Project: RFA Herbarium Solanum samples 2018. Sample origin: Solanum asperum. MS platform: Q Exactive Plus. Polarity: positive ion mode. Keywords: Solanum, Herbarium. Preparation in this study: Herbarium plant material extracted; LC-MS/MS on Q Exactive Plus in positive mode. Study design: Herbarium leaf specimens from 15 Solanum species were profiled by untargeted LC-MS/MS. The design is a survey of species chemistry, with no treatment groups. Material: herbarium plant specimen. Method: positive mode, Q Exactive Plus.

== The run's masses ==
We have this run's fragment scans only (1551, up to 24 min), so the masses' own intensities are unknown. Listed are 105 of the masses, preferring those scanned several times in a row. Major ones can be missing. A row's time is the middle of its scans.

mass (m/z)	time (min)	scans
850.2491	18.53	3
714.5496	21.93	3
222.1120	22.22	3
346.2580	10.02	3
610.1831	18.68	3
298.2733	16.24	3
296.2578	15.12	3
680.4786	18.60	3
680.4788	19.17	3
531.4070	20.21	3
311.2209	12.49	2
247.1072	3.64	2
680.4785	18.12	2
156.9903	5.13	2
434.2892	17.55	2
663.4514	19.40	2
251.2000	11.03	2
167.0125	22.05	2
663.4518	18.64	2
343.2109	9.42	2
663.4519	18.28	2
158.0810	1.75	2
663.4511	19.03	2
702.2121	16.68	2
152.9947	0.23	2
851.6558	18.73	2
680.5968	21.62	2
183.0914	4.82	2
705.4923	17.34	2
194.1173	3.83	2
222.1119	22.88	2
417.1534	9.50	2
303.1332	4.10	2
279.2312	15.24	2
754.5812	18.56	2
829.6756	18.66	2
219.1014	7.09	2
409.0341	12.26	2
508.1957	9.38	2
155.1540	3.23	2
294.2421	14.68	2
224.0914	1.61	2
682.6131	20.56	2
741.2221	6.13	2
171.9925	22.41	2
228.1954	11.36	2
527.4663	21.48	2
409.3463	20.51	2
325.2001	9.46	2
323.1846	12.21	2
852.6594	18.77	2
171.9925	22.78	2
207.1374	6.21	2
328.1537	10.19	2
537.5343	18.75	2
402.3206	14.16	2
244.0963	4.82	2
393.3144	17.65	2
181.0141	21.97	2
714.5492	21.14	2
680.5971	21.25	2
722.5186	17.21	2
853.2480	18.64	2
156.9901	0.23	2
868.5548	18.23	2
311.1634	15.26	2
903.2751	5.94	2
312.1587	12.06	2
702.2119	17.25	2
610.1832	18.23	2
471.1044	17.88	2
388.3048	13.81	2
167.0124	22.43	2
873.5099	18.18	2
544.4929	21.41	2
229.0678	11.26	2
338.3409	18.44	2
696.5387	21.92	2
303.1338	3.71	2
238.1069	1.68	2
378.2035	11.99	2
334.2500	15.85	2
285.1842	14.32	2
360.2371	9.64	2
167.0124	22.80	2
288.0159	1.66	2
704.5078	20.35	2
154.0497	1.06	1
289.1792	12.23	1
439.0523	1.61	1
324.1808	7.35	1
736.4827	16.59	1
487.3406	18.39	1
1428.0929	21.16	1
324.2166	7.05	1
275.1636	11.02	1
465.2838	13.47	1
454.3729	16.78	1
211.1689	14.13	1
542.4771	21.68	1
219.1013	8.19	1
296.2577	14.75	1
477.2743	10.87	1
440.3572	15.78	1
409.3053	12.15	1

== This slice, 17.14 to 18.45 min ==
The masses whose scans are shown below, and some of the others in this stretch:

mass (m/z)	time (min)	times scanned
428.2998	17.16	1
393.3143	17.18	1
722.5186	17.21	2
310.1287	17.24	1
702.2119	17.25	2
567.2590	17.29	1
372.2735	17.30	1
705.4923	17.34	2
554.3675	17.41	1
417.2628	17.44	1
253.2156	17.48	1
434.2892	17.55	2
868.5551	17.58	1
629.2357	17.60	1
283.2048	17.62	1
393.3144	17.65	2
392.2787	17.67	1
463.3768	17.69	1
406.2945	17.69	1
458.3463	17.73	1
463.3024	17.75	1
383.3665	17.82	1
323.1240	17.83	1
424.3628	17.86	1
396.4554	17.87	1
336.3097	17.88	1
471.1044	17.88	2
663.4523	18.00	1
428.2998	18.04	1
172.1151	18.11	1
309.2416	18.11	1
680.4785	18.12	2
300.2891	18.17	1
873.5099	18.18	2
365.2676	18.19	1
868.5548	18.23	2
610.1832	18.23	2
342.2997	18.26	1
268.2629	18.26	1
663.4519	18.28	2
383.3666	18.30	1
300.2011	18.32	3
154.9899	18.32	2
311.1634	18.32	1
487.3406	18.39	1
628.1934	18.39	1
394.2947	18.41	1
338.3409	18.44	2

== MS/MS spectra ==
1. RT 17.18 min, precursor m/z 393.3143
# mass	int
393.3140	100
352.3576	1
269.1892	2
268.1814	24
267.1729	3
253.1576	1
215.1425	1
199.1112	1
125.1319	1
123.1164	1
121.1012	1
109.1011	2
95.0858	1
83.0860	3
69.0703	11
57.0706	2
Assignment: Ion C28H41O+, likely [M+H]+ of C28H40O; structure open. Estimated probability 0.70. Likely class: Steroids and steroid derivatives.
Assigned peaks:
393.3140 = precursor
269.1892 = C19H25O+ (loss of C9H16)
268.1814 = C19H24O+•
199.1112 = C14H15O+ (loss of C14H26)
125.1319 = C9H17+
121.1012 = C9H13+
109.1011 = C8H13+
95.0858 = C7H11+
83.0860 = C6H11+
69.0703 = C5H9+
57.0706 = C4H9+
Ranked candidates for C28H40O [M+H]+:
CC(C)C(C)C=CC(C)C1CC=C2C3=C(CCC21C)C1(C)CCC(=O)C=C1CC3 (in silico) 10%
something else 90%

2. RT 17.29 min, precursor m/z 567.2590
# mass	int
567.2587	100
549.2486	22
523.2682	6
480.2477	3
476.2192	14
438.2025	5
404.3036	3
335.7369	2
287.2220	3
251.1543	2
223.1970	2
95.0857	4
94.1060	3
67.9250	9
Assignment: Ion C33H35N4O5+, likely [M+H]+ of C33H34N4O5; structure open. This scan alone may not settle the call. Estimated probability 0.84.
Assigned peaks:
567.2587 = precursor
549.2486 = C33H33N4O4+ (loss of H2O)
523.2682 = C32H35N4O3+ (loss of CO2)
476.2192 = C30H28N4O2+•
438.2025 = C24H28N3O5+ (loss of C9H7N)
251.1543 = C17H19N2+
95.0857 = C7H11+

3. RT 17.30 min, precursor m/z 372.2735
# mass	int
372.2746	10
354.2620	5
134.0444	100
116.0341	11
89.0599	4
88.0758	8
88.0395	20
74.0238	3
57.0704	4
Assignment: [M+H]+ of C20H37NO5; a weak lead is 2-(hexadecanoylamino)butanedioic acid, CCCCCCCCCCCCCCCC(=O)NC(CC(=O)O)C(=O)O or something close to it. Estimated probability 0.63. Likely class: Carboxylic acids and derivatives.
Assigned peaks:
372.2746 = precursor
134.0444 = C4H8NO4+
116.0341 = C4H6NO3+
88.0758 = C4H10NO+
88.0395 = C3H6NO2+

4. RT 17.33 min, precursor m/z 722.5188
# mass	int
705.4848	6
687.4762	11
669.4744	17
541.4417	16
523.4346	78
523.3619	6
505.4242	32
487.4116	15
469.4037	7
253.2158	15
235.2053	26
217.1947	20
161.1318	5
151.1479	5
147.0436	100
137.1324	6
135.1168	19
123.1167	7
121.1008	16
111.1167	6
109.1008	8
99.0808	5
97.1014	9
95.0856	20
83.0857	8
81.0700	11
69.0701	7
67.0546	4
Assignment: Ion C41H72NO9+, likely [M+NH4]+ of C41H68O9; structure open. Estimated probability 0.96.
Assigned peaks:
523.4346 = C32H59O5+ (loss of C9H13NO4)
523.3619 = C30H51O7+ (loss of C11H21NO2)
505.4242 = C32H57O4+
469.4037 = C32H53O2+
253.2158 = C16H29O2+
235.2053 = C16H27O+
217.1947 = C16H25+
161.1318 = C12H17+
151.1479 = C11H19+
147.0436 = C9H7O2+
137.1324 = C10H17+
135.1168 = C10H15+
123.1167 = C9H15+
121.1008 = C9H13+
111.1167 = C8H15+
109.1008 = C8H13+
99.0808 = C6H11O+
97.1014 = C7H13+
95.0856 = C7H11+
83.0857 = C6H11+
81.0700 = C6H9+
69.0701 = C5H9+
67.0546 = C5H7+

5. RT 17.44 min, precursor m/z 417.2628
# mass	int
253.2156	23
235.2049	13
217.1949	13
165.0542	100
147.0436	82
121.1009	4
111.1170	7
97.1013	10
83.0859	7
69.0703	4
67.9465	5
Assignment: Ion formula probably C25H37O5+. Estimated probability 0.81.
Assigned peaks:
253.2156 = C16H29O2+ (loss of C9H8O3)
235.2049 = C16H27O+ (loss of C9H10O4)
217.1949 = C16H25+
165.0542 = C9H9O3+
147.0436 = C9H7O2+
111.1170 = C8H15+
97.1013 = C7H13+
83.0859 = C6H11+
69.0703 = C5H9+

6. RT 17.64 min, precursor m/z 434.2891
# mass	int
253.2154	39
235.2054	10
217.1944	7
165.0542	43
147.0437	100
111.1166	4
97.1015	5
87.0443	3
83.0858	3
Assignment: The ion is C25H40NO5+. Estimated probability 1.00. Likely class: Cinnamic acids and derivatives.
Assigned peaks:
253.2154 = C16H29O2+ (loss of C9H11NO3)
235.2054 = C16H27O+ (loss of C9H13NO4)
217.1944 = C16H25+
165.0542 = C9H9O3+
147.0437 = C9H7O2+
97.1015 = C7H13+

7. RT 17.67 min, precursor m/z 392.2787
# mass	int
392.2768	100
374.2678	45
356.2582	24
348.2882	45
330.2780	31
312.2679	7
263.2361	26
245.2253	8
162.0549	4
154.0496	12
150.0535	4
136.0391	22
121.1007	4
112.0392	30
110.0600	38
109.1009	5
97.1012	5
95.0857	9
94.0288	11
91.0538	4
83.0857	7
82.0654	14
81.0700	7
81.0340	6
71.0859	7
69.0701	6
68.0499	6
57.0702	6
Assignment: The ion is C23H38NO4+. Estimated probability 0.96.
Assigned peaks:
392.2768 = precursor
374.2678 = C23H36NO3+ (loss of H2O)
356.2582 = C23H34NO2+ (loss of 2 H2O)
330.2780 = C22H36NO+ (loss of CH2O3)
312.2679 = C22H34N+ (loss of CH4O4)
263.2361 = C18H31O+ (loss of C5H7NO3)
245.2253 = C18H29+ (loss of C5H9NO4)
162.0549 = C9H8NO2+
154.0496 = C7H8NO3+
136.0391 = C7H6NO2+
121.1007 = C9H13+
112.0392 = C5H6NO2+
110.0600 = C6H8NO+
109.1009 = C8H13+
97.1012 = C7H13+
95.0857 = C7H11+
94.0288 = C5H4NO+
91.0538 = C7H7+
83.0857 = C6H11+
82.0654 = C5H8N+
81.0700 = C6H9+
81.0340 = C5H5O+
71.0859 = C5H11+
69.0701 = C5H9+
68.0499 = C4H6N+
57.0702 = C4H9+

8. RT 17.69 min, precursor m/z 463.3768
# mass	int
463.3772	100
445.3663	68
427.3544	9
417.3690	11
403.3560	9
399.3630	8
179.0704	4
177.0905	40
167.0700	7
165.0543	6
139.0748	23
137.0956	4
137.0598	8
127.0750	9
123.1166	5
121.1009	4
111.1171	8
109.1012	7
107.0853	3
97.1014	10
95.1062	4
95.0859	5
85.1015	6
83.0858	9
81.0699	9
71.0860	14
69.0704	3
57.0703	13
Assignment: Ion C29H51O4+, likely [M+H]+ of C29H50O4; structure open. Estimated probability 0.84.
Assigned peaks:
463.3772 = precursor
445.3663 = C29H49O3+ (loss of H2O)
403.3560 = C27H47O2+ (loss of C2H4O2)
179.0704 = C10H11O3+
177.0905 = C11H13O2+
167.0700 = C9H11O3+
165.0543 = C9H9O3+
139.0748 = C8H11O2+
137.0956 = C9H13O+
137.0598 = C8H9O2+
127.0750 = C7H11O2+
123.1166 = C9H15+
121.1009 = C9H13+
111.1171 = C8H15+
109.1012 = C8H13+
107.0853 = C8H11+
97.1014 = C7H13+
95.0859 = C7H11+
85.1015 = C6H13+
83.0858 = C6H11+
81.0699 = C6H9+
71.0860 = C5H11+
69.0704 = C5H9+
57.0703 = C4H9+
Ranked candidates for C29H50O4 [M+H]+:
Alpha-Tocospiro A, CC(=O)C1(O)C(C)=C(C)C(=O)C12CCC(C)(CCCC(C)CCCC(C)CCCC(C)C)O2 6%
CC(=O)C12OC(C)(CCCC(C)CCCC(C)CCCC(C)C)CCC1(O)C(=O)C(C)=C2C 5%
CC1=C(C)C(=O)C2(CCC(C)(O)CCCC(C)CCCC(C)CCCC(C)C)OC2(C)C1=O 3%
something else 86%

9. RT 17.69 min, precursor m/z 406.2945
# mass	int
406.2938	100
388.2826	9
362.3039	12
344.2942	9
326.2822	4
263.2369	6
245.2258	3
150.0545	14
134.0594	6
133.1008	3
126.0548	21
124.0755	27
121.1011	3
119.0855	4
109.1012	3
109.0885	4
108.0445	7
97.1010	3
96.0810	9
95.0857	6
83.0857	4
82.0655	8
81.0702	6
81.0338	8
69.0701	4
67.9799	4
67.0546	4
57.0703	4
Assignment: The ion is C24H40NO4+. Estimated probability 0.98.
Assigned peaks:
406.2938 = precursor
362.3039 = C23H40NO2+ (loss of CO2)
344.2942 = C23H38NO+ (loss of CH2O3)
263.2369 = C18H31O+ (loss of C6H9NO3)
245.2258 = C18H29+ (loss of C6H11NO4)
150.0545 = C8H8NO2+
134.0594 = C8H8NO+
133.1008 = C10H13+
126.0548 = C6H8NO2+
124.0755 = C7H10NO+
121.1011 = C9H13+
119.0855 = C9H11+
109.1012 = C8H13+
108.0445 = C6H6NO+
97.1010 = C7H13+
96.0810 = C6H10N+
95.0857 = C7H11+
83.0857 = C6H11+
82.0655 = C5H8N+
81.0702 = C6H9+
81.0338 = C5H5O+
69.0701 = C5H9+
67.0546 = C5H7+
57.0703 = C4H9+

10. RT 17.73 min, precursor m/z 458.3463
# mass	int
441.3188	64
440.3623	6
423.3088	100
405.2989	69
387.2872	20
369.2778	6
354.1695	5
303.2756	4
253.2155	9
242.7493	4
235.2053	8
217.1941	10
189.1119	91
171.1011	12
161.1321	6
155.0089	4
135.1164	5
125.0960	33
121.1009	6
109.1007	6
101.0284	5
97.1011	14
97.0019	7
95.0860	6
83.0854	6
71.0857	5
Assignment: Ion C25H48NO6+, likely [M+NH4]+ of C25H44O6; structure open. Estimated probability 0.98.
Assigned peaks:
423.3088 = C25H43O5+ (loss of H2O + NH3)
405.2989 = C25H41O4+ (loss of 2 H2O + NH3)
369.2778 = C25H37O2+
253.2155 = C16H29O2+
235.2053 = C16H27O+
217.1941 = C16H25+
189.1119 = C9H17O4+
171.1011 = C9H15O3+
161.1321 = C12H17+
135.1164 = C10H15+
125.0960 = C8H13O+
121.1009 = C9H13+
109.1007 = C8H13+
97.1011 = C7H13+
95.0860 = C7H11+
83.0854 = C6H11+
71.0857 = C5H11+

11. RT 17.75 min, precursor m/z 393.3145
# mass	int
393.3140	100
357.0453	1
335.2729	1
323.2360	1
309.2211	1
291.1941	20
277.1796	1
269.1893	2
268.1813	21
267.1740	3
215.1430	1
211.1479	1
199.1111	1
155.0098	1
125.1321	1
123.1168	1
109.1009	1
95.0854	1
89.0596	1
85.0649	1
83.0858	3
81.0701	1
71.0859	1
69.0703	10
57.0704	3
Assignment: The ion is C28H41O+. Estimated probability 0.91.
Assigned peaks:
393.3140 = precursor
269.1893 = C19H25O+ (loss of C9H16)
268.1813 = C19H24O+•
267.1740 = C19H23O+ (loss of C9H18)
215.1430 = C15H19O+ (loss of C13H22)
199.1111 = C14H15O+ (loss of C14H26)
125.1321 = C9H17+
109.1009 = C8H13+
85.0649 = C5H9O+
83.0858 = C6H11+
81.0701 = C6H9+
69.0703 = C5H9+
57.0704 = C4H9+
Ranked candidates for C28H40O [M+H]+:
CC(C)C(C)C=CC(C)C1CC=C2C3=C(CCC21C)C1(C)CCC(=O)C=C1CC3 (in silico) 10%
something else 90%

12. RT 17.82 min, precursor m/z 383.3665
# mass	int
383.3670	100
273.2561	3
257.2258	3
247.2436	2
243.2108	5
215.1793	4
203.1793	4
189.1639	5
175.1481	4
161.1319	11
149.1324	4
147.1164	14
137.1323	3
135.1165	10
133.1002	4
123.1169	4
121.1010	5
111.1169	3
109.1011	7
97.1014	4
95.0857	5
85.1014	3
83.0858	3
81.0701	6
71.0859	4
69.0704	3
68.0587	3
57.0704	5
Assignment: The ion is C28H47+. Estimated probability 1.00.
Assigned peaks:
383.3670 = precursor
257.2258 = C19H29+ (loss of C9H18)
243.2108 = C18H27+ (loss of C10H20)
215.1793 = C16H23+ (loss of C12H24)
203.1793 = C15H23+ (loss of C13H24)
189.1639 = C14H21+ (loss of C14H26)
175.1481 = C13H19+
161.1319 = C12H17+
149.1324 = C11H17+
147.1164 = C11H15+
137.1323 = C10H17+
135.1165 = C10H15+
133.1002 = C10H13+
123.1169 = C9H15+
121.1010 = C9H13+
111.1169 = C8H15+
109.1011 = C8H13+
97.1014 = C7H13+
95.0857 = C7H11+
85.1014 = C6H13+
83.0858 = C6H11+
81.0701 = C6H9+
71.0859 = C5H11+
69.0704 = C5H9+
57.0704 = C4H9+
Ranked candidates:
Campesterol, CC(C)C(C)CCC(C)C1CCC2C3CC=C4CC(O)CCC4(C)C3CCC12C as [M+H-H2O]+ 26%
6alpha-hydroxycampestanol, CC(C)C(C)CCC(C)C1CCC2C3CC(O)C4CC(O)CCC4(C)C3CCC12C as [M+H-2H2O]+ 4%
something else 70%

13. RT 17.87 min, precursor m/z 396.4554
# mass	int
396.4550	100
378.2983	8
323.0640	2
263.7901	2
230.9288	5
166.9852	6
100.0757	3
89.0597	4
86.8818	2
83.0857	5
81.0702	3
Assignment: Fragments with one fitting formula: 100.0757 C5H10NO+, 89.0597 C4H9O2+, 83.0857 C6H11+, 81.0702 C6H9+. No confident formula. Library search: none.

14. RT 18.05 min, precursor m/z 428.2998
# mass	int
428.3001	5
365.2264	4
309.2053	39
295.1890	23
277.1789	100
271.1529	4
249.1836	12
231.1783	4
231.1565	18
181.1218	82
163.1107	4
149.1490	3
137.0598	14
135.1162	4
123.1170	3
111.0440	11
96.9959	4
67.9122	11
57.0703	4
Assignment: Ion C23H42NO6+, likely [M+NH4]+ of C23H38O6; structure open. Estimated probability 0.82.
Assigned peaks:
428.3001 = precursor
309.2053 = C18H29O4+ (loss of C5H13NO2)
271.1529 = C14H23O5+ (loss of C9H19NO)
249.1836 = C16H25O2+ (loss of C7H17NO4)
181.1218 = C11H17O2+
163.1107 = C11H15O+
137.0598 = C8H9O2+
135.1162 = C10H15+
111.0440 = C6H7O2+

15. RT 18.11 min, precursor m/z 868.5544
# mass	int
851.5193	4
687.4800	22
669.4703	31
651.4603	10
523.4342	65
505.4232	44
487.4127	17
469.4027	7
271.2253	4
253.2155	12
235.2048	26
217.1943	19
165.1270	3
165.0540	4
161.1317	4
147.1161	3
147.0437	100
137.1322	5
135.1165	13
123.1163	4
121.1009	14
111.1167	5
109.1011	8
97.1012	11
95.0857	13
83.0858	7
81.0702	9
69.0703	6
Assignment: Ion C50H78NO11+, likely [M+NH4]+ of C50H74O11; structure open. Estimated probability 0.95.
Assigned peaks:
687.4800 = C41H67O8+ (loss of C9H11NO3)
669.4703 = C41H65O7+ (loss of C9H13NO4)
651.4603 = C41H63O6+
523.4342 = C32H59O5+
505.4232 = C32H57O4+
487.4127 = C32H55O3+
469.4027 = C32H53O2+
253.2155 = C16H29O2+
235.2048 = C16H27O+
217.1943 = C16H25+
147.0437 = C9H7O2+
137.1322 = C10H17+
135.1165 = C10H15+
123.1163 = C9H15+
121.1009 = C9H13+
111.1167 = C8H15+
109.1011 = C8H13+
97.1012 = C7H13+
95.0857 = C7H11+
83.0858 = C6H11+
81.0702 = C6H9+
69.0703 = C5H9+

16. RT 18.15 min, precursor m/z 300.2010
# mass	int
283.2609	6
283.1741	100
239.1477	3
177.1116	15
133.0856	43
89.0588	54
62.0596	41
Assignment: The ion is C12H30NO7+. Estimated probability 0.98. Likely class: Organooxygen compounds.
Assigned peaks:
283.1741 = C12H27O7+ (loss of NH3)
133.0856 = C6H13O3+
89.0588 = C4H9O2+

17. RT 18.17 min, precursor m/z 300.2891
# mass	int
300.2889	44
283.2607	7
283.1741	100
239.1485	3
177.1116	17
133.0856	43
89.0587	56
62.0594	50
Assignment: Level 3: NAE 16:0 | C18H37NO2 | [M+H]+.
Assigned peaks:
300.2889 = precursor
62.0594 = C2H8NO+

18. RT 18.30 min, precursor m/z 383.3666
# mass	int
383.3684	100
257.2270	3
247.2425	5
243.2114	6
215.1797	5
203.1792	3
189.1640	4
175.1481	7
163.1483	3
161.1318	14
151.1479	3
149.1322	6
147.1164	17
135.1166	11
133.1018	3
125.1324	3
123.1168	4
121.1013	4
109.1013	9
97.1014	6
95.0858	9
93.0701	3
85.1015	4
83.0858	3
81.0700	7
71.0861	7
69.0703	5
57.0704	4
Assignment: The ion is C28H47+. Estimated probability 1.00. Likely class: Steroids and steroid derivatives.
Assigned peaks:
383.3684 = precursor
257.2270 = C19H29+ (loss of C9H18)
247.2425 = C18H31+ (loss of C10H16)
243.2114 = C18H27+ (loss of C10H20)
215.1797 = C16H23+ (loss of C12H24)
203.1792 = C15H23+ (loss of C13H24)
189.1640 = C14H21+ (loss of C14H26)
175.1481 = C13H19+
163.1483 = C12H19+
161.1318 = C12H17+
151.1479 = C11H19+
149.1322 = C11H17+
147.1164 = C11H15+
135.1166 = C10H15+
133.1018 = C10H13+
125.1324 = C9H17+
123.1168 = C9H15+
121.1013 = C9H13+
109.1013 = C8H13+
97.1014 = C7H13+
95.0858 = C7H11+
93.0701 = C7H9+
85.1015 = C6H13+
83.0858 = C6H11+
81.0700 = C6H9+
71.0861 = C5H11+
69.0703 = C5H9+
57.0704 = C4H9+
Ranked candidates:
Campesterol, CC(C)C(C)CCC(C)C1CCC2C3CC=C4CC(O)CCC4(C)C3CCC12C as [M+H-H2O]+ 26%
6alpha-hydroxycampestanol, CC(C)C(C)CCC(C)C1CCC2C3CC(O)C4CC(O)CCC4(C)C3CCC12C as [M+H-2H2O]+ 4%
something else 70%

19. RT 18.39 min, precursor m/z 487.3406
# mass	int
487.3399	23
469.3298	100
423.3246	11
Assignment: The ion is C30H47O5+. Estimated probability 1.00.
Assigned peaks:
487.3399 = precursor
469.3298 = C30H45O4+ (loss of H2O)
423.3246 = C29H43O2+ (loss of CH2O2 + H2O)

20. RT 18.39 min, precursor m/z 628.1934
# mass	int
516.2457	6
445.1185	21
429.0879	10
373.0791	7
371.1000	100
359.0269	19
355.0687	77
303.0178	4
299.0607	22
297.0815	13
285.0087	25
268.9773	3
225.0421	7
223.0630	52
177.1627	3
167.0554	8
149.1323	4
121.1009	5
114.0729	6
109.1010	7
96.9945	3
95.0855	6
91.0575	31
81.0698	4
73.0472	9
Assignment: Reads as siloxane background ion. Estimated probability 0.95.

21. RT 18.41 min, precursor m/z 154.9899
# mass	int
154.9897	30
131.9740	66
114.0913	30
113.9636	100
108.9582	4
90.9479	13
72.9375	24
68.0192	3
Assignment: Reads as inorganic or metal-containing ion. Estimated probability 0.80.

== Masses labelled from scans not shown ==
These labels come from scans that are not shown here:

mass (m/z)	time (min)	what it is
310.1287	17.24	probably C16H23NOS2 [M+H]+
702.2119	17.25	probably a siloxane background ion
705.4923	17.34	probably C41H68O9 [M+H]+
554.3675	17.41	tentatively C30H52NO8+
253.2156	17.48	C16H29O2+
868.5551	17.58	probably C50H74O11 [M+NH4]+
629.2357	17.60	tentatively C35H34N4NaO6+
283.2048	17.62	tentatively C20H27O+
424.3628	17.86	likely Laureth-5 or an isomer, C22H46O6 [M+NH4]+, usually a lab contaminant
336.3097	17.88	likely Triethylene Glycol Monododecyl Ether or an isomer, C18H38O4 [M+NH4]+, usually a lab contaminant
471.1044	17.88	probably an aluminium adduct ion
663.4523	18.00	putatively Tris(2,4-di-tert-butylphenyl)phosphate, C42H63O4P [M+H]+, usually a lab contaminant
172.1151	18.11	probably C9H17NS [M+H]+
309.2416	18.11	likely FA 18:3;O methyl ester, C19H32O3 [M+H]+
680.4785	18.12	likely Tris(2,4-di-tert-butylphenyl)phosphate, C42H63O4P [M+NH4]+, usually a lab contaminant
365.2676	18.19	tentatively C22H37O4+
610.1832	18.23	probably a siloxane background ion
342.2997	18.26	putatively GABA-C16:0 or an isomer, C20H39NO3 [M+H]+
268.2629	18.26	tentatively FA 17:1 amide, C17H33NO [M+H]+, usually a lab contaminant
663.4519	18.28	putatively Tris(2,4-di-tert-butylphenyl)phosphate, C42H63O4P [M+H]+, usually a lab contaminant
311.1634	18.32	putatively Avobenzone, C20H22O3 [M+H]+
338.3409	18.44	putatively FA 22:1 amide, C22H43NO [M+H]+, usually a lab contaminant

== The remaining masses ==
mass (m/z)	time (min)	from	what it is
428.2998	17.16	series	likely an ethoxylated polymer, in a series 44.026 Da apart in neutral mass
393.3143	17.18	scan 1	probably C28H40O [M+H]+
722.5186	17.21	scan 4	probably C41H68O9 [M+NH4]+
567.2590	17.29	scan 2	probably C33H34N4O5 [M+H]+
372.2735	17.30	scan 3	tentatively 2-(hexadecanoylamino)butanedioic acid or an isomer, C20H37NO5 [M+H]+
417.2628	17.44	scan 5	tentatively C25H37O5+
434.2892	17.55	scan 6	C25H40NO5+
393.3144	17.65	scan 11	C28H41O+
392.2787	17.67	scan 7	C23H38NO4+
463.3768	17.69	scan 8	probably C29H50O4 [M+H]+
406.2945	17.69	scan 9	C24H40NO4+
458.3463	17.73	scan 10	probably C25H44O6 [M+NH4]+
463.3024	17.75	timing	probably [M+Na]+ of the molecule that gives 458.3463 (C25H44O6)
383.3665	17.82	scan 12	C28H47+
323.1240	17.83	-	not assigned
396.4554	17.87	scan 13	not assigned
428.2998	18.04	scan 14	probably C23H38O6 [M+NH4]+
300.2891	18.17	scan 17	NAE 16:0, C18H37NO2 [M+H]+
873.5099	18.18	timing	probably [M+Na]+ of the molecule that gives 868.5548 (C50H74O11)
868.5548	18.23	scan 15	probably C50H74O11 [M+NH4]+
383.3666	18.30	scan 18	C28H47+
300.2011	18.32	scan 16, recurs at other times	C12H30NO7+ (perhaps background, or a peak's tail)
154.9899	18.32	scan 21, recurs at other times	probably an inorganic or metal-containing ion (perhaps background, or a peak's tail)
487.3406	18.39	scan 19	C30H47O5+
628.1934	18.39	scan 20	probably a siloxane background ion
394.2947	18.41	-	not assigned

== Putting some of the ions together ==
- At 17.73 min, 2 masses probably come from one molecule, C25H44O6: 458.3463 [M+NH4]+ and 463.3024 [M+Na]+.
- At 18.23 min, 2 masses probably come from one molecule, C50H74O11: 868.5548 [M+NH4]+ and 873.5099 [M+Na]+.